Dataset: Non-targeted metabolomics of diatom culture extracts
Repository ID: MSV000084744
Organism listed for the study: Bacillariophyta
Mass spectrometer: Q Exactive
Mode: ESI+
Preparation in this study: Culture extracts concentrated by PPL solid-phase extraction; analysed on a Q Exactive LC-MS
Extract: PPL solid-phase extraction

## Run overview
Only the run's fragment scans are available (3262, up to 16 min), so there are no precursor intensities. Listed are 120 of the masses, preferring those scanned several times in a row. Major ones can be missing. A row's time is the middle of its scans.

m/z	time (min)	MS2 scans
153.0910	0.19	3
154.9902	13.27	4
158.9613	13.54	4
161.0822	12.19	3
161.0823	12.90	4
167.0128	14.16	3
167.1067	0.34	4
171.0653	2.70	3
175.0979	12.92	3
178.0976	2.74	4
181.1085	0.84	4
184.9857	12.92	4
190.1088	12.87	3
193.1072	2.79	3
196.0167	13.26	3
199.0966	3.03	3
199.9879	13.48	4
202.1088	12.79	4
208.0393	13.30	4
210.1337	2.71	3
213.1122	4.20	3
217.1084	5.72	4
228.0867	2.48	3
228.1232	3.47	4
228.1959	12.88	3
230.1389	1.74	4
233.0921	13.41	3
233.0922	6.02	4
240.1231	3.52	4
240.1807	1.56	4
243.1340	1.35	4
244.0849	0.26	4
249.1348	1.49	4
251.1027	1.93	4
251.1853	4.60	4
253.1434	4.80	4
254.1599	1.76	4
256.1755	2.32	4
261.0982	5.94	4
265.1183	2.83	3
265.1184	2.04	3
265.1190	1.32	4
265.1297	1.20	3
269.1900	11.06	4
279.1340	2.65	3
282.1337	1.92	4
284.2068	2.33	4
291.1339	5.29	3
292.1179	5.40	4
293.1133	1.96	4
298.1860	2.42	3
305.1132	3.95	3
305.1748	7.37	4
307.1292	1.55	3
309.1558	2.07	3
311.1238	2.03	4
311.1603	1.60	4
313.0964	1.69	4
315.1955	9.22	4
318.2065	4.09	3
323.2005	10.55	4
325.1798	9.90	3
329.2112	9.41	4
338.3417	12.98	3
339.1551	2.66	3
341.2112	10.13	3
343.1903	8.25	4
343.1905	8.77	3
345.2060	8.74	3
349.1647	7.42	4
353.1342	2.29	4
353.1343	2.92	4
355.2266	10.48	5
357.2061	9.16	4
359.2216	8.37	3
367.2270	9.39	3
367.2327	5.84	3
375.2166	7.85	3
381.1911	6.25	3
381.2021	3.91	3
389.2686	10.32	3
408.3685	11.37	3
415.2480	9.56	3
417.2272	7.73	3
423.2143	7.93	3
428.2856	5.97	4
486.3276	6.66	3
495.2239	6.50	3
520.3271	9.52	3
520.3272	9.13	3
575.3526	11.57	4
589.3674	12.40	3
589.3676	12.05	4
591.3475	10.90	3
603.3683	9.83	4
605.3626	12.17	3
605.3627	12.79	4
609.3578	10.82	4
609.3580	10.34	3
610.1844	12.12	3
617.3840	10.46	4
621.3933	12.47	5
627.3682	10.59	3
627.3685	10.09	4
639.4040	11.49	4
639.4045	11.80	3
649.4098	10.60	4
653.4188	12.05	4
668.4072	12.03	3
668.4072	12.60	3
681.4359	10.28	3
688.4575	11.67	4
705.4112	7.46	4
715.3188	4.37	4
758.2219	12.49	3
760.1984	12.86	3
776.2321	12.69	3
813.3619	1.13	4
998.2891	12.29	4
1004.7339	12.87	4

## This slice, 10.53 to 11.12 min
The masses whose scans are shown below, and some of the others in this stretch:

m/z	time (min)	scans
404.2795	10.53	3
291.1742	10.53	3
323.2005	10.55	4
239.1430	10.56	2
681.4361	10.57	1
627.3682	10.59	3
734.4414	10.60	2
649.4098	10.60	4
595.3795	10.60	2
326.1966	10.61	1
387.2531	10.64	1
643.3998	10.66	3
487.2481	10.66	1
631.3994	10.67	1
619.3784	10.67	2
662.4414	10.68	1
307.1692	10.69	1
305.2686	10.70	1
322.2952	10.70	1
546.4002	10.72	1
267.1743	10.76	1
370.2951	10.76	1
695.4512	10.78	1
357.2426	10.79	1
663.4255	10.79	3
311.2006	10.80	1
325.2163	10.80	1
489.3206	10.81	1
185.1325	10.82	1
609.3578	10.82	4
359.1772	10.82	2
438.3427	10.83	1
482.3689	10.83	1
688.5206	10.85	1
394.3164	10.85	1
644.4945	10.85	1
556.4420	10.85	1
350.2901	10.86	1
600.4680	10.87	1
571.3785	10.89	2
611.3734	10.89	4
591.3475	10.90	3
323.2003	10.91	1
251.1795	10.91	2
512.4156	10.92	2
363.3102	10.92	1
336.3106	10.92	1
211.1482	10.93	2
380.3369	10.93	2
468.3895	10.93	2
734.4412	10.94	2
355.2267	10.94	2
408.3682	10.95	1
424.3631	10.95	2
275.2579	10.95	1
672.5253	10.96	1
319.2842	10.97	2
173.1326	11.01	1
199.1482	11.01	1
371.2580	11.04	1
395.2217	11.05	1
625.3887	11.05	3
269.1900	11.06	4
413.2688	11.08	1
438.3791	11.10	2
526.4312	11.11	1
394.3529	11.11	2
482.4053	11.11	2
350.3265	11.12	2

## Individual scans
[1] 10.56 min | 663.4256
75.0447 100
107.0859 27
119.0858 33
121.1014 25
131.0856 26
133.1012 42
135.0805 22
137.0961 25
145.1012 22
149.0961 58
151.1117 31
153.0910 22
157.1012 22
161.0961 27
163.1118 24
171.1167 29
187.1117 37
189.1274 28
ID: Fragments with one fitting formula: 171.1167 C13H15+, 163.1118 C11H15O+, 157.1012 C12H13+, 151.1117 C10H15O+, 137.0961 C9H13O+, 131.0856 C10H11+, 119.0858 C9H11+, 107.0859 C8H11+.

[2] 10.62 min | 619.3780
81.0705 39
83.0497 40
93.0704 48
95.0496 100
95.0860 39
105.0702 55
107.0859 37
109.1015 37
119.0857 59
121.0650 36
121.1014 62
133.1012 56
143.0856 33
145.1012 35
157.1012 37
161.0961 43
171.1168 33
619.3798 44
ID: Ranked ion formulas (unconfirmed): C42H51O4+, score 0.81. If right, neutral C42H50O4, [M+H]+. Assuming C42H51O4+: assigned ions: 171.1168 C13H15+, 161.0961 C11H13O+, 157.1012 C12H13+, 143.0856 C11H11+, 121.0650 C8H9O+, 119.0857 C9H11+, 109.1015 C8H13+, 107.0859 C8H11+, 105.0702 C8H9+, 95.0860 C7H11+, 95.0496 C6H7O+, 93.0704 C7H9+, 83.0497 C5H7O+, 81.0705 C6H9+.

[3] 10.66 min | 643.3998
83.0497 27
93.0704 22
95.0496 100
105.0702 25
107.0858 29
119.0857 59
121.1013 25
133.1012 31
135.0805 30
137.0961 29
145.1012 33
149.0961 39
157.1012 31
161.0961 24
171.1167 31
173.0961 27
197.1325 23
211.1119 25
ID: Ranked ion formulas (unconfirmed): C41H55O6+, score 0.72. If right, neutral C41H54O6, [M+H]+. Assuming C41H55O6+: fragments: 211.1119 C15H15O+, 197.1325 C15H17+, 173.0961 C12H13O+, 171.1167 C13H15+, 161.0961 C11H13O+, 157.1012 C12H13+, 137.0961 C9H13O+, 119.0857 C9H11+, 107.0858 C8H11+, 105.0702 C8H9+, 95.0496 C6H7O+, 93.0704 C7H9+, 83.0497 C5H7O+.

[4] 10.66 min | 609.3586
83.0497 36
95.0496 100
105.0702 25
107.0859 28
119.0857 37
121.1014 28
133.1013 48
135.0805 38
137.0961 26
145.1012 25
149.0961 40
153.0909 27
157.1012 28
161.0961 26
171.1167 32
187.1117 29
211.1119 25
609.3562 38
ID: Ranked ion formulas (unconfirmed): C40H49O5+, score 0.53; C28H53N2O12+, score 0.34. If right, neutral C40H48O5, [M+H]+. Assuming C40H49O5+: fragment formulas: 211.1119 C15H15O+, 187.1117 C13H15O+, 171.1167 C13H15+, 161.0961 C11H13O+, 157.1012 C12H13+, 153.0909 C9H13O2+, 137.0961 C9H13O+, 119.0857 C9H11+, 107.0859 C8H11+, 105.0702 C8H9+, 95.0496 C6H7O+, 83.0497 C5H7O+.

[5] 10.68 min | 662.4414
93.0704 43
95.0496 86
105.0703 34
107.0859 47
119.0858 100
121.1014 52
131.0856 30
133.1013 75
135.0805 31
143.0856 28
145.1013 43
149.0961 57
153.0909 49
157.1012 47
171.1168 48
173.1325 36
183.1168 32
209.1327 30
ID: Ranked ion formulas (unconfirmed): C41H60NO6+, score 0.68. Assuming C41H60NO6+: peaks explained: 209.1327 C16H17+, 183.1168 C14H15+, 173.1325 C13H17+, 171.1168 C13H15+, 157.1012 C12H13+, 153.0909 C9H13O2+, 143.0856 C11H11+, 131.0856 C10H11+, 119.0858 C9H11+, 107.0859 C8H11+, 105.0703 C8H9+, 95.0496 C6H7O+, 93.0704 C7H9+.

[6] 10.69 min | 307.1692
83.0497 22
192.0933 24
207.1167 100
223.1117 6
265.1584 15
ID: The ion is best explained as C21H23O2+.
Fragment ions: 265.1584: C19H21O+ (C2H2O lost); 223.1117: C16H15O+ (C5H8O lost); 207.1167: C16H15+; 192.0933: C15H12+•; 83.0497: C5H7O+

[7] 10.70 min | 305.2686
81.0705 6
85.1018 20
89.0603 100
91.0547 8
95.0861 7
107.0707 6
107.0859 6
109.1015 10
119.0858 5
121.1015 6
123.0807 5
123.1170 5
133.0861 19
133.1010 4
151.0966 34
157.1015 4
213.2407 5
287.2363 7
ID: Tentatively 2-[2-(2-undecoxyethoxy)ethoxy]ethanol, CCCCCCCCCCCOCCOCCOCCO or a related isomer (C17H36O4, [M+H]+). (p = 0.67). Likely class: Organooxygen compounds.
Fragment ions: 151.0966: C6H15O4+; 123.1170: C9H15+; 119.0858: C9H11+; 109.1015: C8H13+; 107.0859: C8H11+; 107.0707: C4H11O3+; 95.0861: C7H11+; 91.0547: C7H7+; 85.1018: C6H13+; 81.0705: C6H9+

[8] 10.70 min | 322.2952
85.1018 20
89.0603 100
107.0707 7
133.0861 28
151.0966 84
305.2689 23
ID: Comes out with scan 7, and the two masses fit one molecule, C17H36O4, as [M+H]+ there and [M+NH4]+ here. Tentatively 2-[2-(2-undecoxyethoxy)ethoxy]ethanol, CCCCCCCCCCCOCCOCCOCCO or a related isomer (C17H36O4, [M+NH4]+). (p = 0.69). Likely class: Organooxygen compounds.
Fragment ions: 305.2689: C17H37O4+ (NH3 lost); 151.0966: C6H15O4+; 107.0707: C4H11O3+; 85.1018: C6H13+

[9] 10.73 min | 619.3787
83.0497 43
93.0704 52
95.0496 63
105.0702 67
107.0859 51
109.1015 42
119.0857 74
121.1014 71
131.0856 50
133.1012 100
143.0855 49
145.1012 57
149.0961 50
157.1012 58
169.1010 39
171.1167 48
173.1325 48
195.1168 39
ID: Ranked ion formulas (unconfirmed): C42H51O4+, score 0.65. If right, neutral C42H50O4, [M+H]+. Assuming C42H51O4+: assigned product ions: 195.1168 C15H15+, 173.1325 C13H17+, 171.1167 C13H15+, 169.1010 C13H13+, 157.1012 C12H13+, 143.0855 C11H11+, 131.0856 C10H11+, 119.0857 C9H11+, 109.1015 C8H13+, 107.0859 C8H11+, 105.0702 C8H9+, 95.0496 C6H7O+, 93.0704 C7H9+, 83.0497 C5H7O+.

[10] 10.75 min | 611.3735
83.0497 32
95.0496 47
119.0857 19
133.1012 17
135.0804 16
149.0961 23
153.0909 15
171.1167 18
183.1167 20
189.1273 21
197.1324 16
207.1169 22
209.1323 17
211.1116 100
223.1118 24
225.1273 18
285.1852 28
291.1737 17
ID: Best ion formula, uncertain: C40H51O5+. This ion alone may not settle the call. (p = 0.81).
Fragment ions: 291.1737: C21H23O+; 285.1852: C19H25O2+; 225.1273: C16H17O+; 223.1118: C16H15O+; 211.1116: C15H15O+; 209.1323: C16H17+; 207.1169: C16H15+; 197.1324: C15H17+; 189.1273: C13H17O+; 183.1167: C14H15+; 171.1167: C13H15+; 153.0909: C9H13O2+; 119.0857: C9H11+; 95.0496: C6H7O+; 83.0497: C5H7O+

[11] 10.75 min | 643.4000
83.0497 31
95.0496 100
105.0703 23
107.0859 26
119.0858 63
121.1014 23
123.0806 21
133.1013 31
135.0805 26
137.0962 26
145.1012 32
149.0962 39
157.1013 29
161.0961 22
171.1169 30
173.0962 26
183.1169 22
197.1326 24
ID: Ranked ion formulas (unconfirmed): C41H55O6+, score 0.61. If right, neutral C41H54O6, [M+H]+. Assuming C41H55O6+: peaks explained: 197.1326 C15H17+, 183.1169 C14H15+, 173.0962 C12H13O+, 171.1169 C13H15+, 161.0961 C11H13O+, 157.1013 C12H13+, 137.0962 C9H13O+, 119.0858 C9H11+, 107.0859 C8H11+, 105.0703 C8H9+, 95.0496 C6H7O+, 83.0497 C5H7O+.

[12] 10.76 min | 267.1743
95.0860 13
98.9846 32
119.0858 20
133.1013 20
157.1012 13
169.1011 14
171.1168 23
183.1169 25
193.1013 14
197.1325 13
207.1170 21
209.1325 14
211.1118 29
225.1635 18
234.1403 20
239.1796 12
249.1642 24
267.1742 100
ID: Best ion formula, uncertain: C19H23O+. (p = 0.80).
Fragment ions: 267.1742: C19H23O+ precursor; 249.1642: C19H21+ (H2O lost); 239.1796: C18H23+ (CO lost); 234.1403: C18H18+•; 225.1635: C17H21+ (C2H2O lost); 211.1118: C15H15O+ (C4H8 lost); 209.1325: C16H17+ (C3H6O lost); 207.1170: C16H15+ (C3H8O lost); 197.1325: C15H17+ (C4H6O lost); 193.1013: C15H13+ (C4H10O lost); 183.1169: C14H15+ (C5H8O lost); 171.1168: C13H15+ (C6H8O lost); 169.1011: C13H13+ (C6H10O lost); 157.1012: C12H13+; 119.0858: C9H11+; 95.0860: C7H11+

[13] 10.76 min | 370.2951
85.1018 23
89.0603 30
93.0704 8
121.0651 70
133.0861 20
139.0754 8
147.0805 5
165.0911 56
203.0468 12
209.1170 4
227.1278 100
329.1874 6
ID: C21H40NO4+; most likely C21H36O4 as [M+NH4]+. No structure assigned. (p = 0.99). Likely class: Phenol ethers.
Fragment ions: 227.1278: C12H19O4+; 165.0911: C10H13O2+; 147.0805: C10H11O+; 139.0754: C8H11O2+; 121.0651: C8H9O+; 93.0704: C7H9+; 85.1018: C6H13+
Possible structures for C21H36O4 [M+NH4]+ (probability): CCCCCCC(C)(C)c1ccc(OCCOCCOCCO)cc1 0.29; something else 0.71

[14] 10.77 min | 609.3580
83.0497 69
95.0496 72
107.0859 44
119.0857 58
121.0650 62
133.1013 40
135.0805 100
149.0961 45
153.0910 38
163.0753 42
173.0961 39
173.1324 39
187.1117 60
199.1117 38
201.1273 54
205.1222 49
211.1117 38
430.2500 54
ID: Ranked ion formulas (unconfirmed): C40H49O5+, score 0.85. If right, neutral C40H48O5, [M+H]+. Assuming C40H49O5+: fragment formulas: 211.1117 C15H15O+, 205.1222 C13H17O2+, 201.1273 C14H17O+, 199.1117 C14H15O+, 187.1117 C13H15O+, 173.1324 C13H17+, 173.0961 C12H13O+, 163.0753 C10H11O2+, 153.0910 C9H13O2+, 121.0650 C8H9O+, 119.0857 C9H11+, 107.0859 C8H11+, 95.0496 C6H7O+, 83.0497 C5H7O+.

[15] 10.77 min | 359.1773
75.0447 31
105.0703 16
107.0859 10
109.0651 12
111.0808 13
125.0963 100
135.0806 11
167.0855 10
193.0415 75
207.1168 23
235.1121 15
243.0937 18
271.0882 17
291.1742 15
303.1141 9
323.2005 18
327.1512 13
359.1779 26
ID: Losses from the precursor: CH4O to 327.1512, HCl to 323.2005. Fragments with one fitting formula: 125.0963 C8H13O+, 111.0808 C7H11O+, 109.0651 C7H9O+, 107.0859 C8H11+, 105.0703 C8H9+.

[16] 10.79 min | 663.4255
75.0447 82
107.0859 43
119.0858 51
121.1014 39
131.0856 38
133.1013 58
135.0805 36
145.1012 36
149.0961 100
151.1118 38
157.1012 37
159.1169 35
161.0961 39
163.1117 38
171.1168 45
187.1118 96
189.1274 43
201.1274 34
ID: Fragments with one fitting formula: 171.1168 C13H15+, 163.1117 C11H15O+, 159.1169 C12H15+, 157.1012 C12H13+, 151.1118 C10H15O+, 131.0856 C10H11+, 119.0858 C9H11+, 107.0859 C8H11+.

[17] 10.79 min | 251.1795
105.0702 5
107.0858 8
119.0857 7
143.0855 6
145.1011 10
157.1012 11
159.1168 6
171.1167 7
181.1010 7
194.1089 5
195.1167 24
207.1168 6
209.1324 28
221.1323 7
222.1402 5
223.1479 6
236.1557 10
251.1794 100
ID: The ion is C19H23+. (p = 0.94).
Fragment ions: 251.1794: C19H23+ precursor; 236.1557: C18H20+•; 223.1479: C17H19+ (C2H4 lost); 222.1402: C17H18+•; 221.1323: C17H17+ (C2H6 lost); 209.1324: C16H17+ (C3H6 lost); 207.1168: C16H15+ (C3H8 lost); 195.1167: C15H15+ (C4H8 lost); 194.1089: C15H14+•; 181.1010: C14H13+ (C5H10 lost); 171.1167: C13H15+ (C6H8 lost); 159.1168: C12H15+ (C7H8 lost); 157.1012: C12H13+ (C7H10 lost); 143.0855: C11H11+; 119.0857: C9H11+; 107.0858: C8H11+; 105.0702: C8H9+

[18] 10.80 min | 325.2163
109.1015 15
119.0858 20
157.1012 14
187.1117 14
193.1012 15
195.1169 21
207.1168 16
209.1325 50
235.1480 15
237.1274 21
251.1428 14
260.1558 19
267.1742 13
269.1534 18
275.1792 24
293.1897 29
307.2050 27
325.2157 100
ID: The ion is C22H29O2+. (p = 1.00).
Fragment ions: 325.2157: C22H29O2+ precursor; 307.2050: C22H27O+ (H2O lost); 293.1897: C21H25O+ (CH4O lost); 275.1792: C21H23+; 269.1534: C18H21O2+ (C4H8 lost); 267.1742: C19H23O+ (C3H6O lost); 260.1558: C20H20+•; 251.1428: C18H19O+ (C4H10O lost); 237.1274: C17H17O+ (C5H12O lost); 235.1480: C18H19+ (C4H10O2 lost); 209.1325: C16H17+; 207.1168: C16H15+; 195.1169: C15H15+; 193.1012: C15H13+; 187.1117: C13H15O+; 157.1012: C12H13+; 119.0858: C9H11+; 109.1015: C8H13+

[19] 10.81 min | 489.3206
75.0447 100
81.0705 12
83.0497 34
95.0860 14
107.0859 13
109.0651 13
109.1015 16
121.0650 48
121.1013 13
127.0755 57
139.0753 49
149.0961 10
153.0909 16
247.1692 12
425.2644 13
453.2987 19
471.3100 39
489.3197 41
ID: Losses from the precursor: H2O to 471.3100, 2 H2O to 453.2987. Fragments with one fitting formula: 127.0755 C7H11O2+, 121.0650 C8H9O+, 109.1015 C8H13+, 109.0651 C7H9O+, 107.0859 C8H11+, 95.0860 C7H11+, 83.0497 C5H7O+.

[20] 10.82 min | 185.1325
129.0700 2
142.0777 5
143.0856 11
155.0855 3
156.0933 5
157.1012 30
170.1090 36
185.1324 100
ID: The ion is C14H17+. (p = 1.00).
Fragment ions: 185.1324: C14H17+ precursor; 170.1090: C13H14+•; 157.1012: C12H13+ (C2H4 lost); 156.0933: C12H12+•; 155.0855: C12H11+ (C2H6 lost); 143.0856: C11H11+ (C3H6 lost); 142.0777: C11H10+•; 129.0700: C10H9+ (C4H8 lost)

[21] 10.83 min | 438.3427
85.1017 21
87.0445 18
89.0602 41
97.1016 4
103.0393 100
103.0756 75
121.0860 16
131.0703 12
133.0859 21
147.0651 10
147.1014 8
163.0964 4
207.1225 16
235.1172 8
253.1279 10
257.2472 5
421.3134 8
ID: C22H48NO7+; most likely C22H44O7 as [M+NH4]+. No structure assigned. (p = 0.99).
Fragment ions: 257.2472: C16H33O2+; 253.1279: C10H21O7+; 235.1172: C10H19O6+; 207.1225: C9H19O5+; 163.0964: C7H15O4+; 147.1014: C7H15O3+; 147.0651: C6H11O4+; 131.0703: C6H11O3+; 103.0756: C5H11O2+; 103.0393: C4H7O3+; 97.1016: C7H13+; 89.0602: C4H9O2+; 87.0445: C4H7O2+; 85.1017: C6H13+
Possible structures for C22H44O7 [M+NH4]+ (probability): 3,6,9,12,15-Pentaoxaheptacosanoicacid, CCCCCCCCCCCCOCCOCCOCCOCCOCC(=O)O 0.49; something else 0.51

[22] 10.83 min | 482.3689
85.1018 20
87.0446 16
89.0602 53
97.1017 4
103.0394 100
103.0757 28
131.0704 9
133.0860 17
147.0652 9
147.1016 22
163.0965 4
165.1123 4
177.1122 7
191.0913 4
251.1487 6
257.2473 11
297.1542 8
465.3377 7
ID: C24H52NO8+; most likely C24H48O8 as [M+NH4]+. No structure assigned. (p = 0.98). Likely class: Carboxylic acids and derivatives.
Fragment ions: 297.1542: C12H25O8+; 257.2473: C16H33O2+; 251.1487: C11H23O6+; 191.0913: C8H15O5+; 177.1122: C8H17O4+; 165.1123: C7H17O4+; 163.0965: C7H15O4+; 147.1016: C7H15O3+; 147.0652: C6H11O4+; 131.0704: C6H11O3+; 103.0757: C5H11O2+; 103.0394: C4H7O3+; 97.1017: C7H13+; 89.0602: C4H9O2+; 87.0446: C4H7O2+; 85.1018: C6H13+
Possible structures for C24H48O8 [M+NH4]+ (probability): 3,6,9,12,15,18-Hexaoxatriacontanoic acid, CCCCCCCCCCCCOCCOCCOCCOCCOCCOCC(=O)O 0.51; something else 0.49

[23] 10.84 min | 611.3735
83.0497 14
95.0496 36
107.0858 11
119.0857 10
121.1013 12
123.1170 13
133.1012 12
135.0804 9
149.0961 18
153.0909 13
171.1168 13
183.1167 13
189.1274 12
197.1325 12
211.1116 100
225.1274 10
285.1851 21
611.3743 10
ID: Ranked ion formulas (unconfirmed): C40H51O5+, score 0.87. If right, neutral C40H50O5, [M+H]+. Assuming C40H51O5+: fragment formulas: 285.1851 C19H25O2+, 225.1274 C16H17O+, 211.1116 C15H15O+, 197.1325 C15H17+, 189.1274 C13H17O+, 183.1167 C14H15+, 171.1168 C13H15+, 153.0909 C9H13O2+, 123.1170 C9H15+, 119.0857 C9H11+, 107.0858 C8H11+, 95.0496 C6H7O+, 83.0497 C5H7O+.

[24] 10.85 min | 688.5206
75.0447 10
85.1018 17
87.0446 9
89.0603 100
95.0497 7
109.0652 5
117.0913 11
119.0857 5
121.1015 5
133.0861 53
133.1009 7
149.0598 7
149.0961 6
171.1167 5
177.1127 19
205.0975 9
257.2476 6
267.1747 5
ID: C34H74NO12+; most likely C34H70O12 as [M+NH4]+. No structure assigned. (p = 0.93). Likely class: Organooxygen compounds.
Fragment ions: 267.1747: C19H23O+; 257.2476: C16H33O2+; 177.1127: C8H17O4+; 171.1167: C13H15+; 149.0598: C9H9O2+; 119.0857: C9H11+; 117.0913: C6H13O2+; 109.0652: C7H9O+; 95.0497: C6H7O+; 89.0603: C4H9O2+; 87.0446: C4H7O2+; 85.1018: C6H13+; 75.0447: C3H7O2+
Possible structures for C34H70O12 [M+NH4]+ (probability): CCCCCCCCCCCCOCCOCCOCCOCCOCCOCCOCCOCCOCCOCCOCCO 0.50; something else 0.50

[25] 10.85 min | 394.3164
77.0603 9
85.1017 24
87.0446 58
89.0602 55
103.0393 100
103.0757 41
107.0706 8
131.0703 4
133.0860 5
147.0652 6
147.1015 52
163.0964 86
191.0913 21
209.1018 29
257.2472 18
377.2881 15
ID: C20H44NO6+; most likely C20H40O6 as [M+NH4]+. No structure assigned. (p = 0.92).
Fragment ions: 257.2472: C16H33O2+; 209.1018: C8H17O6+; 191.0913: C8H15O5+; 163.0964: C7H15O4+; 147.1015: C7H15O3+; 147.0652: C6H11O4+; 131.0703: C6H11O3+; 107.0706: C4H11O3+; 103.0757: C5H11O2+; 103.0393: C4H7O3+; 89.0602: C4H9O2+; 87.0446: C4H7O2+; 85.1017: C6H13+; 77.0603: C3H9O2+
Possible structures for C20H40O6 [M+NH4]+ (probability): 2-[2-[2-(2-dodecoxyethoxy)ethoxy]ethoxy]acetic acid, CCCCCCCCCCCCOCCOCCOCCOCC(=O)O 0.37; something else 0.63

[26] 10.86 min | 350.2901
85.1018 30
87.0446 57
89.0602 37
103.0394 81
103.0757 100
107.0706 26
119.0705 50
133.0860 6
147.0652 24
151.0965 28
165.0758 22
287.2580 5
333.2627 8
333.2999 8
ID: C18H40NO5+; most likely C18H36O5 as [M+NH4]+. No structure assigned. (p = 0.98).
Fragment ions: 287.2580: C17H35O3+ (CH5NO2 lost); 165.0758: C6H13O5+; 151.0965: C6H15O4+; 147.0652: C6H11O4+; 119.0705: C5H11O3+; 107.0706: C4H11O3+; 103.0757: C5H11O2+; 103.0394: C4H7O3+; 87.0446: C4H7O2+; 85.1018: C6H13+

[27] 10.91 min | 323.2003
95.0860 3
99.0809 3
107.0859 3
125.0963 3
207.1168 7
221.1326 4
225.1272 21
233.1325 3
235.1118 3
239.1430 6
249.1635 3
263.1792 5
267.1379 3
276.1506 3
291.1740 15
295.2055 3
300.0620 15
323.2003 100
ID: The ion is C22H27O2+. (p = 0.94).
Fragment ions: 323.2003: C22H27O2+ precursor; 295.2055: C21H27O+ (CO lost); 291.1740: C21H23O+ (CH4O lost); 276.1506: C20H20O+•; 267.1379: C18H19O2+ (C4H8 lost); 263.1792: C20H23+ (C2H4O2 lost); 249.1635: C19H21+ (C3H6O2 lost); 239.1430: C17H19O+ (C5H8O lost); 235.1118: C17H15O+ (C5H12O lost); 233.1325: C18H17+ (C4H10O2 lost); 225.1272: C16H17O+ (C6H10O lost); 221.1326: C17H17+; 207.1168: C16H15+; 125.0963: C8H13O+; 107.0859: C8H11+; 99.0809: C6H11O+; 95.0860: C7H11+

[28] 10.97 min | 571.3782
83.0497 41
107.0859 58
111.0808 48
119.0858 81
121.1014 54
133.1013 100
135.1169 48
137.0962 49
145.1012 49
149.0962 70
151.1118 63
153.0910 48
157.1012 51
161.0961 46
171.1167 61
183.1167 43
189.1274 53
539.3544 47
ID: The ion is C38H51O4+. (p = 0.97). Likely class: Prenol lipids.
Fragment ions: 189.1274: C13H17O+; 183.1167: C14H15+; 171.1167: C13H15+; 161.0961: C11H13O+; 157.1012: C12H13+; 153.0910: C9H13O2+; 151.1118: C10H15O+; 137.0962: C9H13O+; 135.1169: C10H15+; 119.0858: C9H11+; 111.0808: C7H11O+; 107.0859: C8H11+; 83.0497: C5H7O+

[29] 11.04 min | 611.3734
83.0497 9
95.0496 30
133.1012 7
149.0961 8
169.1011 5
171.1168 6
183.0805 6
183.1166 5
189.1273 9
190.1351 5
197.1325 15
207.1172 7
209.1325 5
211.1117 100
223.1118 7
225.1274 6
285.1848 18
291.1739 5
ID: Ranked ion formulas (unconfirmed): C40H51O5+, score 0.69. If right, neutral C40H50O5, [M+H]+. Assuming C40H51O5+: assigned ions: 291.1739 C21H23O+, 285.1848 C19H25O2+, 225.1274 C16H17O+, 223.1118 C16H15O+, 211.1117 C15H15O+, 209.1325 C16H17+, 207.1172 C16H15+, 197.1325 C15H17+, 189.1273 C13H17O+, 183.1166 C14H15+, 183.0805 C13H11O+, 171.1168 C13H15+, 169.1011 C13H13+, 95.0496 C6H7O+, 83.0497 C5H7O+.

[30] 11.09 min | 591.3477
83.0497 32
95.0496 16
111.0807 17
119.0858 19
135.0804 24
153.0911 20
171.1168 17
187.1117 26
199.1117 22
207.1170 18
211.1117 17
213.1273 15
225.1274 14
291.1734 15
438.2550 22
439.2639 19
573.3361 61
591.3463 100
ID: Ranked ion formulas (unconfirmed): C40H47O4+, score 0.82. Assuming C40H47O4+: fragment formulas: 573.3361 C40H45O3+, 439.2639 C31H35O2+, 225.1274 C16H17O+, 213.1273 C15H17O+, 211.1117 C15H15O+, 207.1170 C16H15+, 199.1117 C14H15O+, 187.1117 C13H15O+, 171.1168 C13H15+, 153.0911 C9H13O2+, 119.0858 C9H11+, 111.0807 C7H11O+, 95.0496 C6H7O+, 83.0497 C5H7O+.

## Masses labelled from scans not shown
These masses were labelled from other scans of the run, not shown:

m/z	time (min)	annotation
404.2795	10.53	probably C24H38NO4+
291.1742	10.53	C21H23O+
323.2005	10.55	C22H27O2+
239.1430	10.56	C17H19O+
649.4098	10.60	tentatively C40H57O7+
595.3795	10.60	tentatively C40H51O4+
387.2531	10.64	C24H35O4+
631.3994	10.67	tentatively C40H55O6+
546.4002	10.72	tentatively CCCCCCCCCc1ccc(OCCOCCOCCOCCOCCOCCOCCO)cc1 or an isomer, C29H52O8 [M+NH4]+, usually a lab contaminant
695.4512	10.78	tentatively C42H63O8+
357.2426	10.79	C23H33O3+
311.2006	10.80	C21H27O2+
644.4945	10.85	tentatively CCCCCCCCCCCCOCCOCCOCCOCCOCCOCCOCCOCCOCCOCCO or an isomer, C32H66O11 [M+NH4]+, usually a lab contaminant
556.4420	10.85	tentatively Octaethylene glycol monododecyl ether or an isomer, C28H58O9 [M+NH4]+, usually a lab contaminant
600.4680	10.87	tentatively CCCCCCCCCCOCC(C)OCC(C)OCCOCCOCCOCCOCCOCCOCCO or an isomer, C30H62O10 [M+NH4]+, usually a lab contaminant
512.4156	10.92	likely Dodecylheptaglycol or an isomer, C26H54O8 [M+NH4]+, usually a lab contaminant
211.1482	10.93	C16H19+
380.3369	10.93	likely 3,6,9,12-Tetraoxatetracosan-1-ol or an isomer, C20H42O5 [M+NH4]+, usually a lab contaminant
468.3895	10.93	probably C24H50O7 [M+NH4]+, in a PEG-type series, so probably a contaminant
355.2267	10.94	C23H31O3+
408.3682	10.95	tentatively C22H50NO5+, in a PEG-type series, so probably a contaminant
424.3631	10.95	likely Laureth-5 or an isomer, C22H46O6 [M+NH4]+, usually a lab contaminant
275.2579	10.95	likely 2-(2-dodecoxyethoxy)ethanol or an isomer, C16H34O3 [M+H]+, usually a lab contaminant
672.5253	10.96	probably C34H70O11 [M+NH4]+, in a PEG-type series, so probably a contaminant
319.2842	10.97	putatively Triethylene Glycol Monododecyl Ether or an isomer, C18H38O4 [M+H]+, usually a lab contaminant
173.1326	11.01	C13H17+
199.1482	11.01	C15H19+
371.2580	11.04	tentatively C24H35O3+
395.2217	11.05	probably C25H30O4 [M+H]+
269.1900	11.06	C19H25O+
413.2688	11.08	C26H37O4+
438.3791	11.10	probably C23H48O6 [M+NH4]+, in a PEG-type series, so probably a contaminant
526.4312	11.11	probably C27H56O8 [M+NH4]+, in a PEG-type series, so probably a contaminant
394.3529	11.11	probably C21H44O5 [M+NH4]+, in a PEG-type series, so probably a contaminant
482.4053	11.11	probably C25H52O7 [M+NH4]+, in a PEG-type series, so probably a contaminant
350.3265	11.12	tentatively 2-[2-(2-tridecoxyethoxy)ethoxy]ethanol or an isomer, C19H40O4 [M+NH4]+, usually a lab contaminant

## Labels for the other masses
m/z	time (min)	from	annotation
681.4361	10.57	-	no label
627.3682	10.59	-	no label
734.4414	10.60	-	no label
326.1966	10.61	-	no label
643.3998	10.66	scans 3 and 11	no label
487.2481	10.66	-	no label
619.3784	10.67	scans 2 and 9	no label
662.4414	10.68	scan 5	no label
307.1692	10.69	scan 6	C21H23O2+
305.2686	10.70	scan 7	tentatively 2-[2-(2-undecoxyethoxy)ethoxy]ethanol or an isomer, C17H36O4 [M+H]+, usually a lab contaminant
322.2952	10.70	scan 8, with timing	probably [M+NH4]+ of the molecule that gives 305.2686 (tentatively 2-[2-(2-undecoxyethoxy)ethoxy]ethanol or an isomer), usually a lab contaminant
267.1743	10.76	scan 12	tentatively C19H23O+
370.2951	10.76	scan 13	probably C21H36O4 [M+NH4]+, in a PEG-type series, so probably a contaminant
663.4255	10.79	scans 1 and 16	no label
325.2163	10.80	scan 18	C22H29O2+
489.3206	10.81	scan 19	no label
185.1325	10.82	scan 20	C14H17+
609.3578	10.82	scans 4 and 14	no label
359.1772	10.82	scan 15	no label
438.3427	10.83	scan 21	probably C22H44O7 [M+NH4]+
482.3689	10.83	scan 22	probably C24H48O8 [M+NH4]+
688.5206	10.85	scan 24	probably C34H70O12 [M+NH4]+, in a PEG-type series, so probably a contaminant
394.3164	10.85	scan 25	probably C20H40O6 [M+NH4]+
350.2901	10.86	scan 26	probably C18H36O5 [M+NH4]+
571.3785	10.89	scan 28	C38H51O4+
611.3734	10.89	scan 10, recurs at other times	tentatively C40H51O5+ (perhaps background, or a peak's tail)
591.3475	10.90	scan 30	no label
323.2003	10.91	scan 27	C22H27O2+
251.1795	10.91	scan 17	C19H23+
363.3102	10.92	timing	probably [M+H]+ of the molecule that gives 380.3369 (likely 3,6,9,12-Tetraoxatetracosan-1-ol or an isomer), usually a lab contaminant
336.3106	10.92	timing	probably [M+NH4]+ of the molecule that gives 319.2842 (putatively Triethylene Glycol Monododecyl Ether or an isomer), usually a lab contaminant
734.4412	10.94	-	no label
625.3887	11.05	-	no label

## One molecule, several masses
- At 10.70 min, 2 masses probably come from one molecule, tentatively 2-[2-(2-undecoxyethoxy)ethoxy]ethanol or an isomer (C17H36O4), usually a lab contaminant: 305.2686 [M+H]+ and 322.2952 [M+NH4]+.
- At 10.93 min, 2 masses probably come from one molecule, likely 3,6,9,12-Tetraoxatetracosan-1-ol or an isomer (C20H42O5), usually a lab contaminant: 380.3369 [M+NH4]+ and 363.3102 [M+H]+.
- At 10.97 min, 2 masses probably come from one molecule, putatively Triethylene Glycol Monododecyl Ether or an isomer (C18H38O4), usually a lab contaminant: 319.2842 [M+H]+ and 336.3106 [M+NH4]+.